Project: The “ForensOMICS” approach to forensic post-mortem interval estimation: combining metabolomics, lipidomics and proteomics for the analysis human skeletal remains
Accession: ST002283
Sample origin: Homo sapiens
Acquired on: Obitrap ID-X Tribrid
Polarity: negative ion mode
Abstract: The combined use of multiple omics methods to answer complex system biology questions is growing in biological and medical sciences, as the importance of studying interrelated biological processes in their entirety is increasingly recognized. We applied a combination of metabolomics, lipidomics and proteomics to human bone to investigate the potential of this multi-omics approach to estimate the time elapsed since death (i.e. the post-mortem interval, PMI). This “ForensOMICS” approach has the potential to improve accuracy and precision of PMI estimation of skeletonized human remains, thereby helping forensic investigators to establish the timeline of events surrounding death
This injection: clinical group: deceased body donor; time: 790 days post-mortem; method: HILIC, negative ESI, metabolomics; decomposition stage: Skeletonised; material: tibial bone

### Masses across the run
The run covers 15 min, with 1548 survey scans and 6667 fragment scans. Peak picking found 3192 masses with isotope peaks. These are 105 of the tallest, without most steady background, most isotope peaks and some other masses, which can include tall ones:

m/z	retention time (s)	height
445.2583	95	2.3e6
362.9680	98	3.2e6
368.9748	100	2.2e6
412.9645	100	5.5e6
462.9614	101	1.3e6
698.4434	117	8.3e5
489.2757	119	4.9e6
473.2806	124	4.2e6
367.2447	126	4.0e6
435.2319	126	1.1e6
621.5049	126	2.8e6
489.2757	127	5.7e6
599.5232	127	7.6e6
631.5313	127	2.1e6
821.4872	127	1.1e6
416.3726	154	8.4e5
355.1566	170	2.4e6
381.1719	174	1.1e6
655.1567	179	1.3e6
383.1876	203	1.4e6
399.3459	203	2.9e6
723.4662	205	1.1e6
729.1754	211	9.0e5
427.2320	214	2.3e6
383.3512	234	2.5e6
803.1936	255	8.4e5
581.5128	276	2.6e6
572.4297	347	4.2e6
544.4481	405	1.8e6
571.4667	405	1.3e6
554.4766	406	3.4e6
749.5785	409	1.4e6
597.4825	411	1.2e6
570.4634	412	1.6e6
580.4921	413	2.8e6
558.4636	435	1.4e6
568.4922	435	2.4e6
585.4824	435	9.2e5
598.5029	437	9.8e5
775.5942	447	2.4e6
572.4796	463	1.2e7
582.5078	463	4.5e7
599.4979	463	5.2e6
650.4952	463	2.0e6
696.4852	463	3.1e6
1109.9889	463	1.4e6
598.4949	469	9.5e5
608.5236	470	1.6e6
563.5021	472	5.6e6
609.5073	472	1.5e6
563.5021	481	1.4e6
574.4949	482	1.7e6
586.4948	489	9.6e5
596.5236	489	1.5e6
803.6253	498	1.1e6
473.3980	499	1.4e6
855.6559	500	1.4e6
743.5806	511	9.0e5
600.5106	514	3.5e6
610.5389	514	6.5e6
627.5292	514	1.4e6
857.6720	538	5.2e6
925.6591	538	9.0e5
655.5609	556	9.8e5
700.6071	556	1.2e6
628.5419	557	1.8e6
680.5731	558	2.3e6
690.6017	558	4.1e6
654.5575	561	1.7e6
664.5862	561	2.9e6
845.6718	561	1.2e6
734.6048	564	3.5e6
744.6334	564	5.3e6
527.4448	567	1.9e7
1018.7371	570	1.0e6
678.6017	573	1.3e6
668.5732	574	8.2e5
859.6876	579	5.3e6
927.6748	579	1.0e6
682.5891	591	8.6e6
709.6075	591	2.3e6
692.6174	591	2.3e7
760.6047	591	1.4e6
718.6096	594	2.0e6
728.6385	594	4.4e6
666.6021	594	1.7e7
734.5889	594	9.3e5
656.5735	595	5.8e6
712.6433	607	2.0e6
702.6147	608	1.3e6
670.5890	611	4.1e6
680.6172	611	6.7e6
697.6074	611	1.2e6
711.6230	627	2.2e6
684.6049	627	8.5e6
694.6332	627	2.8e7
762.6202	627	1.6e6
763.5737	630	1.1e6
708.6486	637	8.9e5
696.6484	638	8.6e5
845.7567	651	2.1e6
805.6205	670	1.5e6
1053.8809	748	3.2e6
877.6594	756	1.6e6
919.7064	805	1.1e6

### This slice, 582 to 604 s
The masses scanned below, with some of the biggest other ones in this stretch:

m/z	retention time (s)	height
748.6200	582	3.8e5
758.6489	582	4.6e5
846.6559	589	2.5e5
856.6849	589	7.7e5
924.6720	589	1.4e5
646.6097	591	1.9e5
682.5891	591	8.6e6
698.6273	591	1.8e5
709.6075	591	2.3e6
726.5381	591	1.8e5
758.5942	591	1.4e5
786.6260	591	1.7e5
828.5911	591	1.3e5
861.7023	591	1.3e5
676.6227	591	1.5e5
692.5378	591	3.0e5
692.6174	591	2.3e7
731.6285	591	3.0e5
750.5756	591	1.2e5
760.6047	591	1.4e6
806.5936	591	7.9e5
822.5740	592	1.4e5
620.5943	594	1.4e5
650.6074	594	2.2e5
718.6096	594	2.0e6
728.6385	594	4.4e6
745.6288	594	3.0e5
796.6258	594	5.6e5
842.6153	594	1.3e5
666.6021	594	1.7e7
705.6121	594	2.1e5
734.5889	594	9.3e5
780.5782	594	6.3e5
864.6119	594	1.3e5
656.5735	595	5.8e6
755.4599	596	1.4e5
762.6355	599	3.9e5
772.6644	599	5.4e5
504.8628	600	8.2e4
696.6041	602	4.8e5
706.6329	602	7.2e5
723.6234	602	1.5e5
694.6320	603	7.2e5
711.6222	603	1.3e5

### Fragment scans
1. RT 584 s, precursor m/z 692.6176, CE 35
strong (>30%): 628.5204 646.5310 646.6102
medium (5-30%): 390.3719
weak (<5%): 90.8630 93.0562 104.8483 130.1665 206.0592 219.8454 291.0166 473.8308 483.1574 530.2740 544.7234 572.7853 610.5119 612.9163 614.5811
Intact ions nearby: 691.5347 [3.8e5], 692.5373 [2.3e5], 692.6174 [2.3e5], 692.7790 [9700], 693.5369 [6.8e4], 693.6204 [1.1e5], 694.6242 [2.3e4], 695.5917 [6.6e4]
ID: Composition C43H82NO5-; not identified further. Much of the strong signal is not assigned to this ion. The spectrum may be mixed.

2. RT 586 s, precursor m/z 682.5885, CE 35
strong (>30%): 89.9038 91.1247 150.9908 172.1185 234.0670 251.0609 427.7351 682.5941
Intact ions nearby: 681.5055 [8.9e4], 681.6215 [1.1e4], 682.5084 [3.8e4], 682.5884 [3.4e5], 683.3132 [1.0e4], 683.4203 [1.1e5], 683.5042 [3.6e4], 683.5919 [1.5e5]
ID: Comes out with scan 1, and together they fit one molecule, C42H81NO3, as [M+HCOO]- there and [M+Cl]- here. So this ion is probably C42H81ClNO3-.

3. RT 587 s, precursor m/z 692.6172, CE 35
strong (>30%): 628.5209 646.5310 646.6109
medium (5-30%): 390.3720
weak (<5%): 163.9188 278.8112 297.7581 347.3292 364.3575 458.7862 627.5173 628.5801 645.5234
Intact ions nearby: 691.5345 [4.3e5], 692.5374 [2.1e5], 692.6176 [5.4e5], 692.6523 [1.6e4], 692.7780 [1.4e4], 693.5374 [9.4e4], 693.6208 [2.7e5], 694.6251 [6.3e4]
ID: Tentative composition C43H82NO5-. Another ion of the same compound would help confirm this. Much of the strong signal is not assigned to this ion.

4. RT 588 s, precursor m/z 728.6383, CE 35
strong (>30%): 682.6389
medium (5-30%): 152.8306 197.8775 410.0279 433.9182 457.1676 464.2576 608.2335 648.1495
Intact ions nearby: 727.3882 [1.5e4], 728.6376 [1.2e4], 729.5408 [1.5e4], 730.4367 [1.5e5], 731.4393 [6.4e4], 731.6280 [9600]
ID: Probably Cer 42:0;O4, C42H85NO5, as [M+HCOO]-. Much of the strong signal is not assigned to this ion.

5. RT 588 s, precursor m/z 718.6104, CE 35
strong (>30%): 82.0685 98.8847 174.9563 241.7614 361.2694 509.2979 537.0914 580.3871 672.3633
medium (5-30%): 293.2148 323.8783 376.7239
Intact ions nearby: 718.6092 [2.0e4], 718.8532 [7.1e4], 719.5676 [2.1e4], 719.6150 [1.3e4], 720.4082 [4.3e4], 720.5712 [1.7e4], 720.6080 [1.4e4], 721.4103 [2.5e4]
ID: Comes out with scan 4, and together they fit one molecule, C42H85NO5, as [M+HCOO]- there and [M+Cl]- here. That would make the ion C42H85ClNO5-.

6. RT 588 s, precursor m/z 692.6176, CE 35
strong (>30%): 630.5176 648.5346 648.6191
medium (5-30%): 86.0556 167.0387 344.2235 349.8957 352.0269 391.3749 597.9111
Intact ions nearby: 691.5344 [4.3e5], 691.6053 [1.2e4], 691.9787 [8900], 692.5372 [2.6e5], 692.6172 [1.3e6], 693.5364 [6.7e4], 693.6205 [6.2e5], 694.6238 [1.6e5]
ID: Composition C43H82NO5-; not identified further. A better scan would help confirm this.

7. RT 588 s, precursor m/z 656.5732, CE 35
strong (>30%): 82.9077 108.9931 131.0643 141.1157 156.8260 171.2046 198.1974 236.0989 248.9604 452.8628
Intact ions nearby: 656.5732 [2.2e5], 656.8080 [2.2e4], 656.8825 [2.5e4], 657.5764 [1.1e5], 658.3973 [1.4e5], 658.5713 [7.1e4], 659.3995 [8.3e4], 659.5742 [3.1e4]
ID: Tentative composition C40H79ClNO3-. Another ion of the same compound would help confirm this. Much of the strong signal is not assigned to this ion.

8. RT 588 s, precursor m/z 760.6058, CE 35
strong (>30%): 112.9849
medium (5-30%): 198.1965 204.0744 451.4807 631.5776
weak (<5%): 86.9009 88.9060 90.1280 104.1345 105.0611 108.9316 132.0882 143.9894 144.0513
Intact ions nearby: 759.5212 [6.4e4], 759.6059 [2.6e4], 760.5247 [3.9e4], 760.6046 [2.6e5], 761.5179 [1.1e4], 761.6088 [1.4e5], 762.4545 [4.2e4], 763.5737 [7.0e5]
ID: Comes out with scan 1, and together they fit one molecule, C42H81NO3, as [M+HCOO]- there and [M+HCOO+HCOONa]- here. Going by this scan only: A weak lead: Cer 42:2;O2, C42H81NO3, [M+CF3COO]-. Another ion of the same compound would help confirm this.
Peaks: 112.9849 C2F3O2-

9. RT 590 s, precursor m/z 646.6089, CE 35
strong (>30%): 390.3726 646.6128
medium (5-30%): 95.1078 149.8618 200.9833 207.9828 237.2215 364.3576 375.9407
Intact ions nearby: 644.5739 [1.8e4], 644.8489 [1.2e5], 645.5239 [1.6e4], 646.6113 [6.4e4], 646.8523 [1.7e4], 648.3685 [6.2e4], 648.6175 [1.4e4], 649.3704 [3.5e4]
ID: Elutes with scan 8, and together they fit one molecule, C42H81NO3, as [M+CF3COO]- there and [M-H]- here. A weak lead: Cer 42:2;O2, C42H81NO3, [M-H]-.
Peaks: 237.2215 C16H29O- | 364.3576 C24H46NO- | 390.3726 C26H48NO- | 646.6128 precursor

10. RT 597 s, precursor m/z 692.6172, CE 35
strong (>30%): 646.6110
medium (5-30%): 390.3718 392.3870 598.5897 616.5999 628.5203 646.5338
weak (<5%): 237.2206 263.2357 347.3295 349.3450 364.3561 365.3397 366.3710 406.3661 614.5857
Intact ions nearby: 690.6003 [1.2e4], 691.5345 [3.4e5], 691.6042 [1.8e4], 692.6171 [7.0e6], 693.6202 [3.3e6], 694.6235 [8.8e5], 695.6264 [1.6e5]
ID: Comes out with scan 8, and the two masses fit one molecule, C42H81NO3, as [M+CF3COO]- there and [M+HCOO]- here. That would make the ion C43H82NO5-.
Peaks: 237.2206 C16H29O- | 390.3718 C26H48NO- | 392.3870 C26H50NO- | 598.5897 C41H76NO- loss of C2H6O4 | 616.5999 C41H78NO2- loss of C2H4O3 | 646.6110 C42H80NO3- loss of CH2O2

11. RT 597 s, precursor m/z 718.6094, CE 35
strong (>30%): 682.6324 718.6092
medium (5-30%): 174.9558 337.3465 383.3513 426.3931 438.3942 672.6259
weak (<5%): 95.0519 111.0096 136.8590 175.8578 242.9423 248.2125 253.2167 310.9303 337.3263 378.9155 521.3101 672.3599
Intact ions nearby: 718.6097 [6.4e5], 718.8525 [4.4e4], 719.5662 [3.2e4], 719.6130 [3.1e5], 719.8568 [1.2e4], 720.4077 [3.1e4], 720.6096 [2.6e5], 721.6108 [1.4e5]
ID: Comes out with scan 4, and the two masses fit one molecule, C42H85NO5, as [M+HCOO]- there and [M+Cl]- here. So this ion is probably C42H85ClNO5-.
Peaks: 337.3465 C23H45O- | 383.3513 C24H47O3- | 426.3931 C26H52NO3- | 682.6324 C42H84NO5- loss of HCl | 718.6092 precursor

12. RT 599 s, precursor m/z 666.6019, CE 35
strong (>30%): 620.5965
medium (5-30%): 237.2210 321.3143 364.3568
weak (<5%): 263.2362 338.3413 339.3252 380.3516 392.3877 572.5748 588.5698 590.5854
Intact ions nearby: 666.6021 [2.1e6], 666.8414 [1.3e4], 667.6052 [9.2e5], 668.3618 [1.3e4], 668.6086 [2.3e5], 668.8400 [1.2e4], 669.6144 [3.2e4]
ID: Elutes with scan 7, and together they fit one molecule, C40H79NO3, as [M+Cl]- there and [M+HCOO]- here. The ion is then C41H80NO5-.
Peaks: 237.2210 C16H29O- | 263.2362 C18H31O- | 321.3143 C22H41O- | 338.3413 C22H44NO- | 364.3568 C24H46NO- | 392.3877 C26H50NO- | 572.5748 C39H74NO- loss of C2H6O4 | 620.5965 C40H78NO3- loss of CH2O2

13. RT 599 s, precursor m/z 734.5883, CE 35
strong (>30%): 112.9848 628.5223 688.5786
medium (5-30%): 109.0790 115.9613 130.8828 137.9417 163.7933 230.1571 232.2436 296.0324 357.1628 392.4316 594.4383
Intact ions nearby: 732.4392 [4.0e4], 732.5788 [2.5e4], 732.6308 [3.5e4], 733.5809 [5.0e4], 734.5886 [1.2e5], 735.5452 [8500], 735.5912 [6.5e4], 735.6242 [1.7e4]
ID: Comes out with scan 7, and together they fit one molecule, C40H79NO3, as [M+Cl]- there and [M+CF3COO]- here. Going by this scan only: Composition C42H81NNaO7-; not identified further. Another ion of the same compound would help confirm this.
Peaks: 112.9848 C2H2NaO4- | 594.4383 C32H61NNaO7- | 628.5223 C38H71NNaO4- | 688.5786 C41H79NNaO5- loss of CH2O2

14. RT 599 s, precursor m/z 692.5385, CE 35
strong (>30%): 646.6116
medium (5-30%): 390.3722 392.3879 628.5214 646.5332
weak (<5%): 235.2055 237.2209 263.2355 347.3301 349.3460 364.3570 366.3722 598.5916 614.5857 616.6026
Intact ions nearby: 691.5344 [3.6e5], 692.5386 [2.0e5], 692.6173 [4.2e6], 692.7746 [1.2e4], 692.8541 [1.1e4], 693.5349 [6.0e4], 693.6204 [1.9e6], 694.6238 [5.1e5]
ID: Likely inorganic or metal-containing ion. A better scan would help confirm this. The spectrum may be mixed.

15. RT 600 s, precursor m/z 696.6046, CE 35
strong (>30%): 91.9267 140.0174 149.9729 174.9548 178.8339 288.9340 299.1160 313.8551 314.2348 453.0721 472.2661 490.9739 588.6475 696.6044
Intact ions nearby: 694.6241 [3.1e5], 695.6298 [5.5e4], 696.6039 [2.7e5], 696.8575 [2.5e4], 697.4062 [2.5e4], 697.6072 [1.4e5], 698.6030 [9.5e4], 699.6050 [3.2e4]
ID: Likely inorganic or metal-containing ion.

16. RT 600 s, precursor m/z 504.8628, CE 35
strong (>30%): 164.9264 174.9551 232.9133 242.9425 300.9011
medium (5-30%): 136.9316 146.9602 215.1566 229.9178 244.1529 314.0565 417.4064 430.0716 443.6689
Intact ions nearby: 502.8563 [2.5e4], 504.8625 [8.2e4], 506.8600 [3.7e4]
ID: Likely inorganic or metal-containing ion.

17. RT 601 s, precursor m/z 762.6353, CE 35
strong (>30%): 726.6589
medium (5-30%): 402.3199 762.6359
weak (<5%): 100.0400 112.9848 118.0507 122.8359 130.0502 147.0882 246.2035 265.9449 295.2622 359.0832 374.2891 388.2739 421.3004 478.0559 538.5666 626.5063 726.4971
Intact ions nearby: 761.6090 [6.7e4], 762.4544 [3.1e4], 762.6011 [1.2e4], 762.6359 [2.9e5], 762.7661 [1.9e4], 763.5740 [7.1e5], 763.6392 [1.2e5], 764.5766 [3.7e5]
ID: A weak lead: Cer 44:0;O5, C44H89NO6, [M+Cl]-.
Peaks: 118.0507 C4H8NO3- | 130.0502 C5H8NO3- | 402.3199 C22H44NO5- | 726.6589 C44H88NO6- loss of HCl | 762.6359 precursor

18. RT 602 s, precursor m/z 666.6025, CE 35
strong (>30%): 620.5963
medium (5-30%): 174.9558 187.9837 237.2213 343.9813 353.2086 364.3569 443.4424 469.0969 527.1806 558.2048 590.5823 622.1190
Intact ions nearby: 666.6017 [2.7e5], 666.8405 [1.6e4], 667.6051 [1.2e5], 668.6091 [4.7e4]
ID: This mass peaks at the same time as that of scan 7, and together they fit one molecule, C40H79NO3, as [M+Cl]- there and [M+HCOO]- here. The ion is then C41H80NO5-.
Peaks: 237.2213 C16H29O- | 364.3569 C24H46NO- | 443.4424 C28H59O3- | 590.5823 C39H76NO2- loss of C2H4O3 | 620.5963 C40H78NO3- loss of CH2O2

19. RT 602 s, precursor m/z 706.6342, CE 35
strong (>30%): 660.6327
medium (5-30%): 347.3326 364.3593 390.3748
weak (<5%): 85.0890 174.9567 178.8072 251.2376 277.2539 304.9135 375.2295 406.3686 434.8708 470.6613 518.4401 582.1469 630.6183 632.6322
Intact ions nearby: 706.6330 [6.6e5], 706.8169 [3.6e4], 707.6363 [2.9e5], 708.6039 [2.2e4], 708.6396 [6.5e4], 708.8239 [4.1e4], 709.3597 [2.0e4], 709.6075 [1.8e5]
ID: Probably Cer 43:2;O2, C43H83NO3, as [M+HCOO]-. A better scan would help confirm this.
Peaks: 251.2376 C17H31O- | 277.2539 C19H33O- | 347.3326 C24H43O- | 364.3593 C24H46NO- | 390.3748 C26H48NO- | 660.6327 C43H82NO3- loss of CH2O2

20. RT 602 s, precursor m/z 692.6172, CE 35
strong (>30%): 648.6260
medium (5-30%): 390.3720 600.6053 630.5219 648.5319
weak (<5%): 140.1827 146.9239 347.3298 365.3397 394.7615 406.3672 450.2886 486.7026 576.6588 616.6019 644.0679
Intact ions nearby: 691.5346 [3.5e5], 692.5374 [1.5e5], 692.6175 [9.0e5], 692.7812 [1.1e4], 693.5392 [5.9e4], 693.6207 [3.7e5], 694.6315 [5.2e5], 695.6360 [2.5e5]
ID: This mass peaks at the same time as that of scan 8, and together they fit one molecule, C42H81NO3, as [M+CF3COO]- there and [M+HCOO]- here. So this ion is probably C43H82NO5-.
Peaks: 365.3397 C24H45O2- | 390.3720 C26H48NO- | 600.6053 C41H78NO- loss of C2H4O4 | 616.6019 C41H78NO2- loss of C2H4O3 | 648.6260 C42H82NO3- loss of CO2

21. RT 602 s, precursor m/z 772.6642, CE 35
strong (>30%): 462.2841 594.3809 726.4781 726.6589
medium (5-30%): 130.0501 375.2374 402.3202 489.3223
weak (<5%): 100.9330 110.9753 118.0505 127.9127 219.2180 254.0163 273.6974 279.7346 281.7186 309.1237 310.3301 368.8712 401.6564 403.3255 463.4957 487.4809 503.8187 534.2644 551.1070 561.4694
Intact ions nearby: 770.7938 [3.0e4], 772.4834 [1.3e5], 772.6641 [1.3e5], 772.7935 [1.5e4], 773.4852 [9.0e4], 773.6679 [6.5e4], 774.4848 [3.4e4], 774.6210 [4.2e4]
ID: Elutes with scan 17, and the two masses fit one molecule, C44H89NO6, as [M+Cl]- there and [M+HCOO]- here. The ion is then C45H90NO8-.

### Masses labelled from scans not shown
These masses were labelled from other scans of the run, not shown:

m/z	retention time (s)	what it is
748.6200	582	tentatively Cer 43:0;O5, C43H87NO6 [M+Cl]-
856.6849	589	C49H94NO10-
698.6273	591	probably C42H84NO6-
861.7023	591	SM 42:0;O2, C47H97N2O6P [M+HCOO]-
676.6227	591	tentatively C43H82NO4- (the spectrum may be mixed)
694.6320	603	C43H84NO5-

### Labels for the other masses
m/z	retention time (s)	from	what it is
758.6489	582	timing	probably [M+HCOO]- of the molecule that gives 748.6200 (tentatively Cer 43:0;O5)
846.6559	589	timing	probably [M+Cl]- of the molecule that gives 856.6849 (C48H93NO8)
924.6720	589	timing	probably [M+HCOO+HCOONa]- of the molecule that gives 856.6849 (C48H93NO8)
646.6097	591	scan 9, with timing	probably [M-H]- of the molecule that gives 760.6047 (tentatively Cer 42:2;O2)
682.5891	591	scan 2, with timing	probably [M+Cl]- of the molecule that gives 760.6047 (tentatively Cer 42:2;O2)
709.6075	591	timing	probably [M+NO3]- of the molecule that gives 760.6047 (tentatively Cer 42:2;O2)
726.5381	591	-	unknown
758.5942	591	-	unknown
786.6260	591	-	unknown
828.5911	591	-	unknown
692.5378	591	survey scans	probably an isotope peak of 691.5344
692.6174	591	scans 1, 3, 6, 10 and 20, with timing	probably [M+HCOO]- of the molecule that gives 760.6047 (tentatively Cer 42:2;O2)
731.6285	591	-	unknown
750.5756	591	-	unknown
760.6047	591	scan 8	tentatively Cer 42:2;O2, C42H81NO3 [M+CF3COO]-
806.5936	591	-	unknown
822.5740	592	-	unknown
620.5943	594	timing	probably [M-H]- of the molecule that gives 666.6021 (C40H79NO3)
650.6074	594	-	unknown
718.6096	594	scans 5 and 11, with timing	probably [M+Cl]- of the molecule that gives 728.6385 (likely Cer 42:0;O4)
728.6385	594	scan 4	likely Cer 42:0;O4, C42H85NO5 [M+HCOO]- (the spectrum may be mixed)
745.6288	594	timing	probably [M+NO3]- of the molecule that gives 728.6385 (likely Cer 42:0;O4)
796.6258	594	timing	probably [M+HCOO+HCOONa]- of the molecule that gives 728.6385 (likely Cer 42:0;O4)
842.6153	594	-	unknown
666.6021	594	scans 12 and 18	C41H80NO5-, which with 620.5943, 656.5735 and 734.5889 fits [M+HCOO]- of C40H79NO3
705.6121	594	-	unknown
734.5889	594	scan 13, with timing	probably [M+HCOO+HCOONa]- of the molecule that gives 666.6021 (C40H79NO3)
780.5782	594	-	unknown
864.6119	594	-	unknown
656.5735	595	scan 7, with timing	probably [M+Cl]- of the molecule that gives 666.6021 (C40H79NO3)
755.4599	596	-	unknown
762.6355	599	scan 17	tentatively Cer 44:0;O5, C44H89NO6 [M+Cl]-
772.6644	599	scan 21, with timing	probably [M+HCOO]- of the molecule that gives 762.6355 (tentatively Cer 44:0;O5)
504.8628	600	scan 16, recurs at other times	probably an inorganic or metal-containing ion (perhaps background, or a peak's tail)
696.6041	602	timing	probably [M+Cl]- of the molecule that gives 706.6329 (likely Cer 43:2;O2)
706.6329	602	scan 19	likely Cer 43:2;O2, C43H83NO3 [M+HCOO]-
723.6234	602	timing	probably [M+NO3]- of the molecule that gives 706.6329 (likely Cer 43:2;O2)
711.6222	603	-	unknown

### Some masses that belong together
- At 582 s, 2 masses probably come from one molecule, tentatively Cer 43:0;O5 (C43H87NO6): 748.6200 [M+Cl]- and 758.6489 [M+HCOO]-.
- At 589 s, 3 masses probably come from one molecule, C48H93NO8: 856.6849 [M+HCOO]-, 846.6559 [M+Cl]- and 924.6720 [M+HCOO+HCOONa]-.
- At 591 s, 5 masses probably come from one molecule, tentatively Cer 42:2;O2 (C42H81NO3): 760.6047 [M+CF3COO]-, 646.6097 [M-H]-, 692.6174 [M+HCOO]-, 682.5891 [M+Cl]- and 709.6075 [M+NO3]-.
- At 594 s, 4 masses probably come from one molecule, likely Cer 42:0;O4 (C42H85NO5): 728.6385 [M+HCOO]-, 718.6096 [M+Cl]-, 745.6288 [M+NO3]- and 796.6258 [M+HCOO+HCOONa]-.
- At 594 s, 4 masses probably come from one molecule, C40H79NO3: 666.6021 [M+HCOO]-, 620.5943 [M-H]-, 656.5735 [M+Cl]- and 734.5889 [M+HCOO+HCOONa]-.
- At 599 s, 2 masses probably come from one molecule, tentatively Cer 44:0;O5 (C44H89NO6): 762.6355 [M+Cl]- and 772.6644 [M+HCOO]-.
- At 602 s, 3 masses probably come from one molecule, likely Cer 43:2;O2 (C43H83NO3): 706.6329 [M+HCOO]-, 696.6041 [M+Cl]- and 723.6234 [M+NO3]-.